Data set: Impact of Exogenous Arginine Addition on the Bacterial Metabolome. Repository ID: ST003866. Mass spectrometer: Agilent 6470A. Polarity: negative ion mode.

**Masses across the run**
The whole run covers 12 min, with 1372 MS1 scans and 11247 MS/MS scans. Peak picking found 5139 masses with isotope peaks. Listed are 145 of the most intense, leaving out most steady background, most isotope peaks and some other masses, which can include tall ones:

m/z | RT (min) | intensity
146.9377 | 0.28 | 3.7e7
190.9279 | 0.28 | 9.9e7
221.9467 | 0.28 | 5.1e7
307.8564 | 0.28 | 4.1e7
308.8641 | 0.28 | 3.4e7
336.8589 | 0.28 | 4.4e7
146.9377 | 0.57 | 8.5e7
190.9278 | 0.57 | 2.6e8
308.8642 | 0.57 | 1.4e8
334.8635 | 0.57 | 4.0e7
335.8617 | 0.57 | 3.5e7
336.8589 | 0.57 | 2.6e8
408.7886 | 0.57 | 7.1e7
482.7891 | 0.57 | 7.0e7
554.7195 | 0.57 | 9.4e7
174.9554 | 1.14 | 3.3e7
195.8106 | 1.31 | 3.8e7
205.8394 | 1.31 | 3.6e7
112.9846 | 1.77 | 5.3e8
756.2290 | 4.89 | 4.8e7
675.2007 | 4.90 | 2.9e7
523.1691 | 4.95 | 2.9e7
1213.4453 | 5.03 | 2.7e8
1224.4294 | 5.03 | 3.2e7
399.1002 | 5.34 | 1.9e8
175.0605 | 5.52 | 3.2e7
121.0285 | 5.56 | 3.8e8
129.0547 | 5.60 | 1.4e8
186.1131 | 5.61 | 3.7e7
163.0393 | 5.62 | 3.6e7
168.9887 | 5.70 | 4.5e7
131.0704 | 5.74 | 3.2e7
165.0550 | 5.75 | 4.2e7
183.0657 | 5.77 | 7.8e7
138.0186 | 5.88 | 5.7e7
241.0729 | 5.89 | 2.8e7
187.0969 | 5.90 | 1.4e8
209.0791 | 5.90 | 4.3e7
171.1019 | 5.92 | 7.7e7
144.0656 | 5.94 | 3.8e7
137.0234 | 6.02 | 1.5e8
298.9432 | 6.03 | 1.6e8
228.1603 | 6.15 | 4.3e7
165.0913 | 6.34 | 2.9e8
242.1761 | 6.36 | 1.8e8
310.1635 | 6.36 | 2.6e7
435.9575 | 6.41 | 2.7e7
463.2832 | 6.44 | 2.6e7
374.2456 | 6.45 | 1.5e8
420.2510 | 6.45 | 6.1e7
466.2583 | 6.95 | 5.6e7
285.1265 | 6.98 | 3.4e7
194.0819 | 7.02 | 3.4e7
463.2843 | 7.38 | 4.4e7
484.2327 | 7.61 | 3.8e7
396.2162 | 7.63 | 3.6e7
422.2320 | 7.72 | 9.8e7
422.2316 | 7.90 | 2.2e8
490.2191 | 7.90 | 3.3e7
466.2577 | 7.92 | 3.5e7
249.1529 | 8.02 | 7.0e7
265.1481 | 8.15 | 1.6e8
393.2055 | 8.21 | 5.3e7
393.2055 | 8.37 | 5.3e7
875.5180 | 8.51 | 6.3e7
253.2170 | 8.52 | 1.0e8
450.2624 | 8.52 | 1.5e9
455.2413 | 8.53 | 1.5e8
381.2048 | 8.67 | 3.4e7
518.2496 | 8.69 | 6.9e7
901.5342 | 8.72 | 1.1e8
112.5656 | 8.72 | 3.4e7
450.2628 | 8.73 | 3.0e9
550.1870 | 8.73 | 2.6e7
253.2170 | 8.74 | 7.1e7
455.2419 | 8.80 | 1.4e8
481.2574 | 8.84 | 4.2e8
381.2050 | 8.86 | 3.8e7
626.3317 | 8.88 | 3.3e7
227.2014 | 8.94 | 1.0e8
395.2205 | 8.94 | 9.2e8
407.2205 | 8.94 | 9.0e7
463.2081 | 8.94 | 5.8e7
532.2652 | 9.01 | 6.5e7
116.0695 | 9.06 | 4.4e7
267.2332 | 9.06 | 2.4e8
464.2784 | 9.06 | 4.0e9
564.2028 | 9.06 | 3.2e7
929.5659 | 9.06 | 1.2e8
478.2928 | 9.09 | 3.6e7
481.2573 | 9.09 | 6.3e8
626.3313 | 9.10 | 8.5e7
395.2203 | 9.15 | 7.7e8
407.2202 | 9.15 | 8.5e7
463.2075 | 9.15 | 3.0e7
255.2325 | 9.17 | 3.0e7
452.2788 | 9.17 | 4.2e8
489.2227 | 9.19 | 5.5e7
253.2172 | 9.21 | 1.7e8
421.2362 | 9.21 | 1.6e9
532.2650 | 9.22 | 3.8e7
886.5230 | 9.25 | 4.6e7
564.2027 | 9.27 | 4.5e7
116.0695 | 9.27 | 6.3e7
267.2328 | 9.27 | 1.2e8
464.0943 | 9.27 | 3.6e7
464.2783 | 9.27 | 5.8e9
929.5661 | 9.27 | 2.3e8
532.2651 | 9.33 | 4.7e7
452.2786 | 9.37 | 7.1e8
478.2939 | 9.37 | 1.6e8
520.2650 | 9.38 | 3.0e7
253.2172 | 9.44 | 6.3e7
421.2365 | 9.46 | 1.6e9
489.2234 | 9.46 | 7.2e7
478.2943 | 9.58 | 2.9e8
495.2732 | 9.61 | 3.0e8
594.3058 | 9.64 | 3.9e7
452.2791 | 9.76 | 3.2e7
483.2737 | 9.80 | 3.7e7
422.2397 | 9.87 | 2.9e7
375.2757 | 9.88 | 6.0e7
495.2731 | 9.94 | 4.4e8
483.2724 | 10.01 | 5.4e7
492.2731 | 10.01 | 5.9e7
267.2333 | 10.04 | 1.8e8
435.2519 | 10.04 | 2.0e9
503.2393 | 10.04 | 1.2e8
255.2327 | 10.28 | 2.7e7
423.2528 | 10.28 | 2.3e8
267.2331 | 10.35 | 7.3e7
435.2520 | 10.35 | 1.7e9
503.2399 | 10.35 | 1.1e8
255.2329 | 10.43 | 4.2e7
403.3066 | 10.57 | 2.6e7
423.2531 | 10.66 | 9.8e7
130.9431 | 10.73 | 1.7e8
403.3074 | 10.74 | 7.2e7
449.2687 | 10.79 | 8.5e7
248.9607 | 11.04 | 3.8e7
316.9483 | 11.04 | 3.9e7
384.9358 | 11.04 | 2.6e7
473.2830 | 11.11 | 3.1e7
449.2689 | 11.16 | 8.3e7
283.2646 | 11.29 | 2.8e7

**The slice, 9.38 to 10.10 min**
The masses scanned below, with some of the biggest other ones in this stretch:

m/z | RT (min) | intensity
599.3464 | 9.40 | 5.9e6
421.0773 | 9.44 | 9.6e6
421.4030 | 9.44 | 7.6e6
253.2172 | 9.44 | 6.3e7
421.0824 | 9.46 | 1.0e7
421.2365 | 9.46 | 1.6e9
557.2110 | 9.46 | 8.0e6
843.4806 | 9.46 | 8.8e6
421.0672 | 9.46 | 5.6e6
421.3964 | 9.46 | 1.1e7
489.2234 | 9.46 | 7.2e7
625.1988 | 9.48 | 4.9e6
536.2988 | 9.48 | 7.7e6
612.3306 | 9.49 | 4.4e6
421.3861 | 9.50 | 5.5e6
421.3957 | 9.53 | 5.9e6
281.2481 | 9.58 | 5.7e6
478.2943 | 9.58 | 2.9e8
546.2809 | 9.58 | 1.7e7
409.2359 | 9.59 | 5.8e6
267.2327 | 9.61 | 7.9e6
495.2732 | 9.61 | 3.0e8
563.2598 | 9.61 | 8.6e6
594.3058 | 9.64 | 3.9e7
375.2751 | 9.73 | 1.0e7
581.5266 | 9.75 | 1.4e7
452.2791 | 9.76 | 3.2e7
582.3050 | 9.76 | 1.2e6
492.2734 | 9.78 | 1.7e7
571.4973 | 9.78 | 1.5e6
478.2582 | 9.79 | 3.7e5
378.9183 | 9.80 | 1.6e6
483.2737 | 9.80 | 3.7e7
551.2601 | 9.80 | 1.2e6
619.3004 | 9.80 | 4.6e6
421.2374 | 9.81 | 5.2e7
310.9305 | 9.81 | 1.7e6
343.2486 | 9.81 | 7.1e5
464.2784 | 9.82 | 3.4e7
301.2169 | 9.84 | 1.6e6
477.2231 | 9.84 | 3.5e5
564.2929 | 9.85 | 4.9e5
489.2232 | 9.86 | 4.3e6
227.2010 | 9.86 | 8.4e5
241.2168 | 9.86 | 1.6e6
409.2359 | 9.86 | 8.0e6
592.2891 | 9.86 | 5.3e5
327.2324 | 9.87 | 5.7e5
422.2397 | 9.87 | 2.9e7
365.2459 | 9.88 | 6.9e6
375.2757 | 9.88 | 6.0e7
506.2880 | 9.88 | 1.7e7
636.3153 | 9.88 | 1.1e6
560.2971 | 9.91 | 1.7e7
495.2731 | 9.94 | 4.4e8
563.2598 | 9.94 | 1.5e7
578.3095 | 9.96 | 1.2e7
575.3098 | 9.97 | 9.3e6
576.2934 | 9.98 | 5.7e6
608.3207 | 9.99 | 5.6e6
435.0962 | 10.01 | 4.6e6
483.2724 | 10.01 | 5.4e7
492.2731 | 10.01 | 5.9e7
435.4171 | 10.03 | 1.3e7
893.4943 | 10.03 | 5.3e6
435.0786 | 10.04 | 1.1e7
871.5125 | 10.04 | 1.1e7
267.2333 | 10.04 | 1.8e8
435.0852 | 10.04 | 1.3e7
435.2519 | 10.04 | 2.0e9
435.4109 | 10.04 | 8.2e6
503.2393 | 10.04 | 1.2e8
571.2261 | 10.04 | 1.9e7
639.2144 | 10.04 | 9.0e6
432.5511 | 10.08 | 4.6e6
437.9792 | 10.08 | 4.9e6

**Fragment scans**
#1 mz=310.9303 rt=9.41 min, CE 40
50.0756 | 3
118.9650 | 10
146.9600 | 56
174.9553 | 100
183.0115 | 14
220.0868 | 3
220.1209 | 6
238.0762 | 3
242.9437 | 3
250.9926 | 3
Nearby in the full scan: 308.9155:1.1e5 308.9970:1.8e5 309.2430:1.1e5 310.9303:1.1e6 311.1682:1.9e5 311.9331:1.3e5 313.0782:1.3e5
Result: Likely inorganic or metal-containing ion.

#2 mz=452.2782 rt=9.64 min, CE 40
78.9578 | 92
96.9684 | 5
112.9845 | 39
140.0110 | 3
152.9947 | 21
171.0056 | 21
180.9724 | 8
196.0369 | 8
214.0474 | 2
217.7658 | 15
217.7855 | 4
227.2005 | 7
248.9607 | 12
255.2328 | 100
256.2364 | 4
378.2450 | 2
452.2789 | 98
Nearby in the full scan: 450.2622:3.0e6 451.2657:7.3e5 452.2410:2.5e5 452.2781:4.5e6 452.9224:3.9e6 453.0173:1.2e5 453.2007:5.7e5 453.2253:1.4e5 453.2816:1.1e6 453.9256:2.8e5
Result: Level 3: LPE 16:0 | C21H44NO7P | [M-H]-.
Peak assignments: 78.9578 = O3P-; 96.9684 = H2O4P-; 152.9947 = C3H6O5P-; 171.0056 = C3H8O6P-; 196.0369 = C5H11NO5P-; 227.2005 = C14H27O2-; 255.2328 = C16H31O2-; 452.2789 = precursor

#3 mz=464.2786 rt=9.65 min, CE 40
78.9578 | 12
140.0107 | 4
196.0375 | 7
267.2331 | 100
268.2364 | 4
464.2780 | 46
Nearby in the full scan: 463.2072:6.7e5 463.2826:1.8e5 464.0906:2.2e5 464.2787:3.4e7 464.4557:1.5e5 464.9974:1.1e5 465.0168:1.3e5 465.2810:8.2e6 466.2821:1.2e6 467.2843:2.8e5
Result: [M-H]- of LPE 17:1, C22H44NO7P (rule-based lipid annotation).
Peak assignments: 78.9578 = O3P-; 196.0375 = C5H11NO5P-; 464.2780 = precursor

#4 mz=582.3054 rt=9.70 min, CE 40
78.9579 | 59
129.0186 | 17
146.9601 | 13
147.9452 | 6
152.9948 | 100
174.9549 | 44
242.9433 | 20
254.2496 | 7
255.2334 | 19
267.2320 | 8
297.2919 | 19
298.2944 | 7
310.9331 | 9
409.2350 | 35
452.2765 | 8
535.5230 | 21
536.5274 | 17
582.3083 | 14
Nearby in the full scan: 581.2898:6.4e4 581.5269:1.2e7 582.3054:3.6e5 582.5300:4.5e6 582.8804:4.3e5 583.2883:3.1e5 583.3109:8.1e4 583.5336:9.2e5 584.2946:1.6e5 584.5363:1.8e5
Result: The ion is C26H49NO11P-.
Peak assignments: 78.9579 = O3P-; 129.0186 = C5H5O4-; 152.9948 = C3H6O5P-; 267.2320 = C17H31O2-; 409.2350 = C19H38O7P-; 452.2765 = C21H43NO7P-

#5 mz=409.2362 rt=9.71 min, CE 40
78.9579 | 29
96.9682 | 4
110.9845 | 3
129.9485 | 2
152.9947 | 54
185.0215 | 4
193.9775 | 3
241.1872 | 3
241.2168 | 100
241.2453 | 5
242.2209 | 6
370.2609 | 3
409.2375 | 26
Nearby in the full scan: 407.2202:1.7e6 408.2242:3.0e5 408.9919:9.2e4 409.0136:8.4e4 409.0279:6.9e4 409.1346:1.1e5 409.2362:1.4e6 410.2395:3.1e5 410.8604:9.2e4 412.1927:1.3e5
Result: Best ion formula, uncertain: C19H38O7P-. Class: Glycerophospholipids.
Peak assignments: 78.9579 = O3P-; 152.9947 = C3H6O5P-; 241.2168 = C15H29O2-; 409.2375 = precursor

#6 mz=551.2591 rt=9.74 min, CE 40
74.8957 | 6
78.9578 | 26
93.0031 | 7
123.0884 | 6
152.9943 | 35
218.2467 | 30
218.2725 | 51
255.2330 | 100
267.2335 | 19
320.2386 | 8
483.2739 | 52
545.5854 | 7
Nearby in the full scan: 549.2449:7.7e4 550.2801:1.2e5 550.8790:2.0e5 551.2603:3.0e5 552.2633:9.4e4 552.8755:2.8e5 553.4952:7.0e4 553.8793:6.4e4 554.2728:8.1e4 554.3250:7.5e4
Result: Best ion formula, uncertain: C23H45NaO11P-. This ion alone may not settle the call.

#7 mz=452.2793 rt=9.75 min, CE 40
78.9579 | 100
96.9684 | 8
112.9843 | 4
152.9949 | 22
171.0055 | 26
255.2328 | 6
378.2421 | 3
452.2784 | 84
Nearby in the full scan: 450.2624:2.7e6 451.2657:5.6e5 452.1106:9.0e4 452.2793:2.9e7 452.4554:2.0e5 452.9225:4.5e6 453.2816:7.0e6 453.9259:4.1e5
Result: [M-H]- of C21H44NO7P; probably GPNAE 16:0, CCCCCCCCCCCCCCCC(=O)NCCOP(=O)(O)OCC(O)CO or a near isomer.
Peak assignments: 78.9579 = O3P-; 96.9684 = H2O4P-; 152.9949 = C3H6O5P-; 171.0055 = C3H8O6P-; 255.2328 = C16H31O2-; 452.2784 = precursor

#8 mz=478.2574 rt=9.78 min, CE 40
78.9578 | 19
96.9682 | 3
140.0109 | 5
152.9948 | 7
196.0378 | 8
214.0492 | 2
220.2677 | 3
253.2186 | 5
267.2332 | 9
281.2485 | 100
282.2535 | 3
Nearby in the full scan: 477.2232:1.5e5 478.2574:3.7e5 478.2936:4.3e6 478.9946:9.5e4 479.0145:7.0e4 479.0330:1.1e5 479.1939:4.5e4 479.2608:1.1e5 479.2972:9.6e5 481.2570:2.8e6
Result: Likely formula C22H42NO8P ([M-H]-, ion C22H41NO8P-). The spectrum may be mixed.
Peak assignments: 78.9578 = O3P-; 140.0109 = C2H7NO4P-; 152.9948 = C3H6O5P-; 196.0378 = C5H11NO5P-; 281.2485 = C18H33O2-

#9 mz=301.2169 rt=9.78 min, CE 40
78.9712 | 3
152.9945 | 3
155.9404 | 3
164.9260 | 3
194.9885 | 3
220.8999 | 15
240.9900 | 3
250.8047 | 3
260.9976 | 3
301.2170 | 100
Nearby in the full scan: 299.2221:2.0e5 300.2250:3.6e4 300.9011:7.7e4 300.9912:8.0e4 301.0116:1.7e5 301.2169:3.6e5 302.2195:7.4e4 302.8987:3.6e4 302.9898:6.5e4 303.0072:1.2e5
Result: Best ion formula, uncertain: C20H29O2-.

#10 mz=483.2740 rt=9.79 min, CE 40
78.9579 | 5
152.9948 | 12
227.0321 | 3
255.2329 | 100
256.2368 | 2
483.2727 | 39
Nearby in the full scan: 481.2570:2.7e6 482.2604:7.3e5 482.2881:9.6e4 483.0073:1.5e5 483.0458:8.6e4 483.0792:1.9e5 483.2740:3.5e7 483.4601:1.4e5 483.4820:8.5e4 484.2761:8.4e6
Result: Fragments are those of a lysophosphatidylglycerol. Mass fits LPG 16:0, C22H45O9P, as [M-H]-.
Peak assignments: 78.9579 = O3P-; 152.9948 = C3H6O5P-; 483.2727 = precursor

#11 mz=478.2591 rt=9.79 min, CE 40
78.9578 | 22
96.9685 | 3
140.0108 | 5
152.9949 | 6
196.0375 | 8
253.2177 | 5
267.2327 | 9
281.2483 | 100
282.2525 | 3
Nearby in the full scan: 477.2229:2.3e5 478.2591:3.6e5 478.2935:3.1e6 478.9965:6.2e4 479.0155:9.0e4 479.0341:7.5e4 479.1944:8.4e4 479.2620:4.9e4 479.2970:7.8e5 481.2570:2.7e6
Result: Likely formula C22H42NO8P ([M-H]-, ion C22H41NO8P-). The spectrum may be mixed.
Peak assignments: 78.9578 = O3P-; 140.0108 = C2H7NO4P-; 152.9949 = C3H6O5P-; 196.0375 = C5H11NO5P-; 267.2327 = C17H31O2-; 281.2483 = C18H33O2-

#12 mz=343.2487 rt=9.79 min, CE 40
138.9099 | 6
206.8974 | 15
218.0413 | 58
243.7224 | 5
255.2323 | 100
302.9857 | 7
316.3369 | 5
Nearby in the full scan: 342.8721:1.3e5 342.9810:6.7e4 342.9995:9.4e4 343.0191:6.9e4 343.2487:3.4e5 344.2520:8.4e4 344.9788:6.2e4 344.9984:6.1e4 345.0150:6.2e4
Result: The ion is C19H35O5-.
Peak assignments: 255.2323 = C16H31O2- (loss of C3H4O3)

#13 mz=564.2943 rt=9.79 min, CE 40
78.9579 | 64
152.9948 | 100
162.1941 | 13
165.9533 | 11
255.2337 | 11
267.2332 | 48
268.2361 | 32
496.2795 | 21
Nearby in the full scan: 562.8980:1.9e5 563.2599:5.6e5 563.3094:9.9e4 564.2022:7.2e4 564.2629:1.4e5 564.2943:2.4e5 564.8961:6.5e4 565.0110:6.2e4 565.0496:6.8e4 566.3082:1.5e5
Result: The ion is C26H47NO10P-.
Peak assignments: 78.9579 = O3P-; 152.9948 = C3H6O5P-; 165.9533 = C2HNO6P-

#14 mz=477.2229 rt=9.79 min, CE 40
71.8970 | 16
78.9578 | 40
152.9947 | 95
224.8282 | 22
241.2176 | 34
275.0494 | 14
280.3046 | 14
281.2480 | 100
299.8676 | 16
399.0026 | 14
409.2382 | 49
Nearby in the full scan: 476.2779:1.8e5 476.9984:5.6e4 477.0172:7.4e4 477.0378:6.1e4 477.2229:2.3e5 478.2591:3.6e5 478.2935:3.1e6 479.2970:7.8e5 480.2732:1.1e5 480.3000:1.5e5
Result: Tentatively the lipid LPG 14:0 (C20H41O9P, [M+Na-2H]-). This ion alone may not settle the call.
Peak assignments: 78.9578 = O3P-; 281.2480 = C18H33O2-

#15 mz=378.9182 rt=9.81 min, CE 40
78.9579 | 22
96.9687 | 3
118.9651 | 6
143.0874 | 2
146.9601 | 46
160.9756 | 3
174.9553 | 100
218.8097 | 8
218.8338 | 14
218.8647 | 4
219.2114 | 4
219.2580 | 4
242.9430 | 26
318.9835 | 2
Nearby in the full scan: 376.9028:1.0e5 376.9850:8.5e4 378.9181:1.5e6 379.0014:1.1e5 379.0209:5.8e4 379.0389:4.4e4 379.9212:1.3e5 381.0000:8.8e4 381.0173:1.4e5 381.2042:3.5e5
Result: Likely inorganic or metal-containing ion.

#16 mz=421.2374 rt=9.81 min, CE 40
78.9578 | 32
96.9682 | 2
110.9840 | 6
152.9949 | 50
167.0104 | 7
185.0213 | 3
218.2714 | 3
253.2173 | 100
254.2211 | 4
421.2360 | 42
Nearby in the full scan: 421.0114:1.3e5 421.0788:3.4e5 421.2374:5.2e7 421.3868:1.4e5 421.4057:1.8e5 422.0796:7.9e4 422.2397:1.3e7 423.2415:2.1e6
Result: Likely formula C20H39O7P ([M-H]-, ion C20H38O7P-).

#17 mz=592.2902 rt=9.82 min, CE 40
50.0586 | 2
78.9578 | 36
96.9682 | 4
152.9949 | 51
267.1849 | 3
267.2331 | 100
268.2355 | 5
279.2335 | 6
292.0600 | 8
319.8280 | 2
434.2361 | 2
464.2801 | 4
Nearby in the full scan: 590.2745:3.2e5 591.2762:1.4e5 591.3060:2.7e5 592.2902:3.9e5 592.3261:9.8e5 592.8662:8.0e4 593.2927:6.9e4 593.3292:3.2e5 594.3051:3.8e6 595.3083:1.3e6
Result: Best ion formula, uncertain: C25H46F3NO9P-. This ion alone may not settle the call. The spectrum may be mixed.

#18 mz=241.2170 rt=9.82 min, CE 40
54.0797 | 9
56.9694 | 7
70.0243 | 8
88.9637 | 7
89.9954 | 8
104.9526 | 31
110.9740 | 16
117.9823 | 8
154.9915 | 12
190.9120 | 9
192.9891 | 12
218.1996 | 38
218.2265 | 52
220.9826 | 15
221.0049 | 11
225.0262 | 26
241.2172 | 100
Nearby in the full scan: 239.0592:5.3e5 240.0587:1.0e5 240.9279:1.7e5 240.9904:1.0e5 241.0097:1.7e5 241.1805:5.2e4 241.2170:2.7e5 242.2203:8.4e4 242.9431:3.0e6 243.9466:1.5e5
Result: Comes out with scan 5, which has this ion among its fragments, so it may be a piece formed before the scan. Going by this scan only: Best ion formula, uncertain: C15H29O2-. Some main peaks are unassigned, so the spectrum may be mixed. The spectrum may be mixed.

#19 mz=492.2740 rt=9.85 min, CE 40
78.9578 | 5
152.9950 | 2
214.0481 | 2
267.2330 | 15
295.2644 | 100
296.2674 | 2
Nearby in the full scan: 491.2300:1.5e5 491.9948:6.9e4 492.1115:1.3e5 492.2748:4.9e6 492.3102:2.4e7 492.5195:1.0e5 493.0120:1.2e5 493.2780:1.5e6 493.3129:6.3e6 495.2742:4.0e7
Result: Best ion formula, uncertain: C23H43NO8P-. The spectrum may be mixed.

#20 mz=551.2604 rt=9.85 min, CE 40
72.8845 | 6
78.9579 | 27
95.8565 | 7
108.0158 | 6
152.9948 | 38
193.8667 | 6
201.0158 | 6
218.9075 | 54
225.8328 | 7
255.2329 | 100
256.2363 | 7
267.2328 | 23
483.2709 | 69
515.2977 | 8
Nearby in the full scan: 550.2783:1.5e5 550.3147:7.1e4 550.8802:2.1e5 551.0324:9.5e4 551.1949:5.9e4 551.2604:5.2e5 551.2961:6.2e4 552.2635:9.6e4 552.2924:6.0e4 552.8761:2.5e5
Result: Appears at about the same time as scan 10, and the two masses fit one molecule, C22H45O9P, as [M-H]- there and [M-H+HCOONa]- here. So this ion is probably C23H45NaO11P-.
Peak assignments: 78.9579 = O3P-; 255.2329 = C16H31O2-; 267.2328 = C17H31O2-; 483.2709 = C22H44O9P- (loss of CHNaO2)

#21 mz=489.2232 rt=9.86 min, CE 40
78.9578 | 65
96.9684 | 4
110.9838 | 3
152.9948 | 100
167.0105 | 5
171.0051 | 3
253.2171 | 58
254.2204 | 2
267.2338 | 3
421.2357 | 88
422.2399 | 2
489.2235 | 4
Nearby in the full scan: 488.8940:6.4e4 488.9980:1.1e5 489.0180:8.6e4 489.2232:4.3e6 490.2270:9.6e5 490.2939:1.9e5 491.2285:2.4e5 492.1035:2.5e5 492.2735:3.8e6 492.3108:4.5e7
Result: Likely formula C20H39O7P ([M-H+HCOONa]-, ion C21H39NaO9P-). This ion alone may not settle the call.
Peak assignments: 78.9578 = O3P-; 96.9684 = H2O4P-; 253.2171 = C16H29O2-; 421.2357 = C20H38O7P- (loss of CHNaO2); 489.2235 = precursor

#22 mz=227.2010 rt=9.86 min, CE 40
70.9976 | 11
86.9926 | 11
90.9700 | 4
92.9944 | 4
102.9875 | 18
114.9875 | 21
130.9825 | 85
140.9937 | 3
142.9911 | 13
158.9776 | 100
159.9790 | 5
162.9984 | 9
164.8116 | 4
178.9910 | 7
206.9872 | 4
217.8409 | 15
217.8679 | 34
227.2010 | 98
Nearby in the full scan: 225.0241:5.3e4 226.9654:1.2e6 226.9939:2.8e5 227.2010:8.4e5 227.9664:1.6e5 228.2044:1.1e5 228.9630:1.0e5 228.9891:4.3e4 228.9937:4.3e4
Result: Best ion formula, uncertain: C14H27O2-. Possibly formed in the source. Some main peaks are unassigned, so the spectrum may be mixed. The spectrum may be mixed.

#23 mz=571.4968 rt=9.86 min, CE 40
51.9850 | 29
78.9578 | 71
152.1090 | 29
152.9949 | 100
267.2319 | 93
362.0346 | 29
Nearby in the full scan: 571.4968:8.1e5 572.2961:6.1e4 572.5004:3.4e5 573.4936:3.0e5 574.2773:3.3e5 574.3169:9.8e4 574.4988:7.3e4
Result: The ion is C34H68ClN2O2-. This ion alone may not settle the call.

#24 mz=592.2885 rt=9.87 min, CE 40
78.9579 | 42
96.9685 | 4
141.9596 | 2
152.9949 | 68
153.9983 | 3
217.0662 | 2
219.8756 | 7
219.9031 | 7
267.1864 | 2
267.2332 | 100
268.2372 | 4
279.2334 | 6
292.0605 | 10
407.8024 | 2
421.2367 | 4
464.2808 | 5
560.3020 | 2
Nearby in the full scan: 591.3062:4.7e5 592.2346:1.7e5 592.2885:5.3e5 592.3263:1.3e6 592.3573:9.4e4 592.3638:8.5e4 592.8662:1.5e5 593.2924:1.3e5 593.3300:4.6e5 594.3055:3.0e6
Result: Best ion formula, uncertain: C27H47NO11P-. The spectrum may be mixed.
Peak assignments: 78.9579 = O3P-; 96.9685 = H2O4P-; 152.9949 = C3H6O5P-; 292.0605 = C17H10NO4-

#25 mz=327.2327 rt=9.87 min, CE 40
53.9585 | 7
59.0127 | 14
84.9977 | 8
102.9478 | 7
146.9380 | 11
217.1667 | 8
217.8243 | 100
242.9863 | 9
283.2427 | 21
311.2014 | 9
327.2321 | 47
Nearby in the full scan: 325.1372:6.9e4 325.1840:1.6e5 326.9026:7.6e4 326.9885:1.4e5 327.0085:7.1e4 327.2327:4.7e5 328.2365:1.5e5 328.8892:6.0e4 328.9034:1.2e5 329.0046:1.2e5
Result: Losses from the precursor: CO2 to 283.2427.

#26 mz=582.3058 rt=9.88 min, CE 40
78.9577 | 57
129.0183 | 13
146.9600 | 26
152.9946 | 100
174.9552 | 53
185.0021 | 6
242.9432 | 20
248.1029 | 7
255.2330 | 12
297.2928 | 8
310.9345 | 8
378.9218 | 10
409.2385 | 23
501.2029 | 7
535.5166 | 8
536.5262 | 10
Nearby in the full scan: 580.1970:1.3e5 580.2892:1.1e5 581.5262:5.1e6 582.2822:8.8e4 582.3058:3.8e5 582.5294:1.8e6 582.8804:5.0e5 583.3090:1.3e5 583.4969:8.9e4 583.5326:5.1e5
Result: Likely formula C26H50NO11P ([M-H]-, ion C26H49NO11P-). The spectrum may be mixed.
Peak assignments: 78.9577 = O3P-; 129.0183 = C5H5O4-; 152.9946 = C3H6O5P-; 248.1029 = C10H19NO4P-
Candidates for C26H50NO11P [M-H]-, with the chance of each: 0.14 CCCCCCCCCCCCCCCC(=O)OCC(O)COP(=O)(O)OCCNC(CCC(=O)O)C(=O)O (in silico); 0.86 something else

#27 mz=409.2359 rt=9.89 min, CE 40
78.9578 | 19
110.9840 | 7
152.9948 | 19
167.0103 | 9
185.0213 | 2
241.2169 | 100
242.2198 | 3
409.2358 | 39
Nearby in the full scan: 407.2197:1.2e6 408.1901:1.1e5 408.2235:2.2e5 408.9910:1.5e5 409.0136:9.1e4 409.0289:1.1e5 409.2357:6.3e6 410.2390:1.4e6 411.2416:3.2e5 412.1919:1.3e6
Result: Best ion formula, uncertain: C19H38O7P-.
Peak assignments: 78.9578 = O3P-; 110.9840 = CH4O4P-; 152.9948 = C3H6O5P-; 167.0103 = C4H8O5P-; 241.2169 = C15H29O2-; 409.2358 = precursor

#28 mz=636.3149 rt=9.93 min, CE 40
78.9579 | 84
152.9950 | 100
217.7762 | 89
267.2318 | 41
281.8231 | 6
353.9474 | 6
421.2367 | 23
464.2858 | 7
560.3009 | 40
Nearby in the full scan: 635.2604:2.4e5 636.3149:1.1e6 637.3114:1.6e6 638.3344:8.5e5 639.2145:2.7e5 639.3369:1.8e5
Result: The ion is C29H51NO12P-. Class: Glycerophospholipids.
Peak assignments: 78.9579 = O3P-; 152.9950 = C3H6O5P-; 267.2318 = C17H31O2-; 421.2367 = C27H33O4-; 464.2858 = C22H42NO9-

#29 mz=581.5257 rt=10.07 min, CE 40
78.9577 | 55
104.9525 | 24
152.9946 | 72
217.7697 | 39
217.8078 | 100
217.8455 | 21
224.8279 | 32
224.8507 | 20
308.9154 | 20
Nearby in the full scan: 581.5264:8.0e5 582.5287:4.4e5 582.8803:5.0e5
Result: Likely inorganic or metal-containing ion.

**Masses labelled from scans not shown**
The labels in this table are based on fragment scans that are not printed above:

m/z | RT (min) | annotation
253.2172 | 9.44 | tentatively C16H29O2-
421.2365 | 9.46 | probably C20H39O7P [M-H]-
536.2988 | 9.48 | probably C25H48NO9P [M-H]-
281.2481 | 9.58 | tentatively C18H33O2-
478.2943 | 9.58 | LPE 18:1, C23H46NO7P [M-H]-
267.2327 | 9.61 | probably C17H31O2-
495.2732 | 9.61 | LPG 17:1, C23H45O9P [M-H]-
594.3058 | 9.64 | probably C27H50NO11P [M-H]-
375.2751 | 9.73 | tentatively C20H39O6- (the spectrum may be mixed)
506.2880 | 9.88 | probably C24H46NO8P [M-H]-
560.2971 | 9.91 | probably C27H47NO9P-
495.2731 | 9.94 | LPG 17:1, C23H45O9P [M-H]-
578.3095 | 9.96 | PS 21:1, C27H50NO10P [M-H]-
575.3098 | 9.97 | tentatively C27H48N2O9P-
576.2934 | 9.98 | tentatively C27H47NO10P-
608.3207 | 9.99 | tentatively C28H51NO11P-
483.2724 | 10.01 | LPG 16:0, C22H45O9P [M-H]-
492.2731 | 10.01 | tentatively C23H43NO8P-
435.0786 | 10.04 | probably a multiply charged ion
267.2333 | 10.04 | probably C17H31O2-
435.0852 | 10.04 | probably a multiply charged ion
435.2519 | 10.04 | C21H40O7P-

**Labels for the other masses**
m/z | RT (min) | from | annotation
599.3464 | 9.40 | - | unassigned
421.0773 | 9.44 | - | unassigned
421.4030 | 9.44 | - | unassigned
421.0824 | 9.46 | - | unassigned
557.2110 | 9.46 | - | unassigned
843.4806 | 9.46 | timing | probably [2M-H]- of the molecule that gives 421.2365 (C20H39O7P)
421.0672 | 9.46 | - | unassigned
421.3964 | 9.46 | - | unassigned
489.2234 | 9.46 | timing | probably [M-H+HCOONa]- of the molecule that gives 421.2365 (C20H39O7P)
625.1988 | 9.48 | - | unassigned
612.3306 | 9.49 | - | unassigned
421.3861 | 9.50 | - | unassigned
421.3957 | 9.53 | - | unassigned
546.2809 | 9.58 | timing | probably [M-H+HCOONa]- of the molecule that gives 478.2943 (LPE 18:1)
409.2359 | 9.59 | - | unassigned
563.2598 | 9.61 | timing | probably [M-H+HCOONa]- of the molecule that gives 495.2732 (LPG 17:1)
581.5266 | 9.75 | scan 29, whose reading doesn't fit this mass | unassigned
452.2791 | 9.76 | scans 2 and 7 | LPE 16:0, C21H44NO7P [M-H]-
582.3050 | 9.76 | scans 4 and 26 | probably C26H50NO11P [M-H]- (the spectrum may be mixed)
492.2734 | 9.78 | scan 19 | tentatively C23H43NO8P- (the spectrum may be mixed)
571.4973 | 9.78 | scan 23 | probably C34H68ClN2O2-
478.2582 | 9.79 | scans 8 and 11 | probably C22H42NO8P [M-H]- (the spectrum may be mixed)
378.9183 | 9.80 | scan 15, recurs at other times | probably an inorganic or metal-containing ion (perhaps background, or a peak's tail)
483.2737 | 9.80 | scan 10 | LPG 16:0, C22H45O9P [M-H]-
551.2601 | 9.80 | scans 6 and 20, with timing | probably [M-H+HCOONa]- of the molecule that gives 483.2737 (LPG 16:0)
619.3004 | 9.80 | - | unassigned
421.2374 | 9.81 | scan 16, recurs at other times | probably C20H39O7P [M-H]- (perhaps background, or a peak's tail)
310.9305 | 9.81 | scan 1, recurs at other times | probably an inorganic or metal-containing ion (perhaps background, or a peak's tail)
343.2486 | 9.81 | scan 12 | C19H35O5-
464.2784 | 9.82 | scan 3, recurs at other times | LPE 17:1, C22H44NO7P [M-H]- (perhaps background, or a peak's tail)
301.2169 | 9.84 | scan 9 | tentatively C20H29O2-
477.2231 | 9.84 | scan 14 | tentatively LPG 14:0, C20H41O9P [M+Na-2H]-
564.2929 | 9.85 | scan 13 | C26H47NO10P-
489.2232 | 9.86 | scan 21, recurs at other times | probably C20H39O7P [M-H+HCOONa]- (perhaps background, or a peak's tail)
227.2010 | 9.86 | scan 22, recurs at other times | tentatively C14H27O2- (the spectrum may be mixed) (perhaps background, or a peak's tail)
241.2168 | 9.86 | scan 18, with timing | C15H29O2-, probably an in-source fragment of the molecule that gives 409.2359 (tentatively C19H38O7P-)
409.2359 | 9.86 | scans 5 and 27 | tentatively C19H38O7P-
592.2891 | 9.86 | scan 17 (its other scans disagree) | tentatively C25H46F3NO9P- (the spectrum may be mixed)
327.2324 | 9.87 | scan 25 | unassigned
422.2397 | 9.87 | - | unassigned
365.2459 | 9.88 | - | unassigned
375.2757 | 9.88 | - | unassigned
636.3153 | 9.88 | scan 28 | C29H51NO12P-
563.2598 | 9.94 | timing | probably [M-H+HCOONa]- of the molecule that gives 495.2731 (LPG 17:1)
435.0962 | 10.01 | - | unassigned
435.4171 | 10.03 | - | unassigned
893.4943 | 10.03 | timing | probably [2M+Na-2H]- of the molecule that gives 435.2519 (C21H41O7P)
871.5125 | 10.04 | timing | probably [2M-H]- of the molecule that gives 435.2519 (C21H41O7P)
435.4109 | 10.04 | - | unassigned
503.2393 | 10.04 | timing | probably [M-H+HCOONa]- of the molecule that gives 435.2519 (C21H41O7P)
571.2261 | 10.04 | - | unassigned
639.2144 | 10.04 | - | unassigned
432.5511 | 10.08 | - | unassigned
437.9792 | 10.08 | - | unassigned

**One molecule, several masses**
- At 9.46 min, 3 masses probably come from one molecule, C20H39O7P: 421.2365 [M-H]-, 489.2234 [M-H+HCOONa]- and 843.4806 [2M-H]-.
- At 9.58 min, 2 masses probably come from one molecule, LPE 18:1 (C23H46NO7P): 478.2943 [M-H]- and 546.2809 [M-H+HCOONa]-.
- At 9.61 min, 2 masses probably come from one molecule, LPG 17:1 (C23H45O9P): 495.2732 [M-H]- and 563.2598 [M-H+HCOONa]-.
- At 9.80 min, 2 masses probably come from one molecule, LPG 16:0 (C22H45O9P): 483.2737 [M-H]- and 551.2601 [M-H+HCOONa]-.
- At 9.94 min, 2 masses probably come from one molecule, LPG 17:1 (C23H45O9P): 495.2731 [M-H]- and 563.2598 [M-H+HCOONa]-.
- At 10.04 min, 4 masses probably come from one molecule, C21H41O7P: 435.2519 [M-H]-, 503.2393 [M-H+HCOONa]-, 871.5125 [2M-H]- and 893.4943 [2M+Na-2H]-.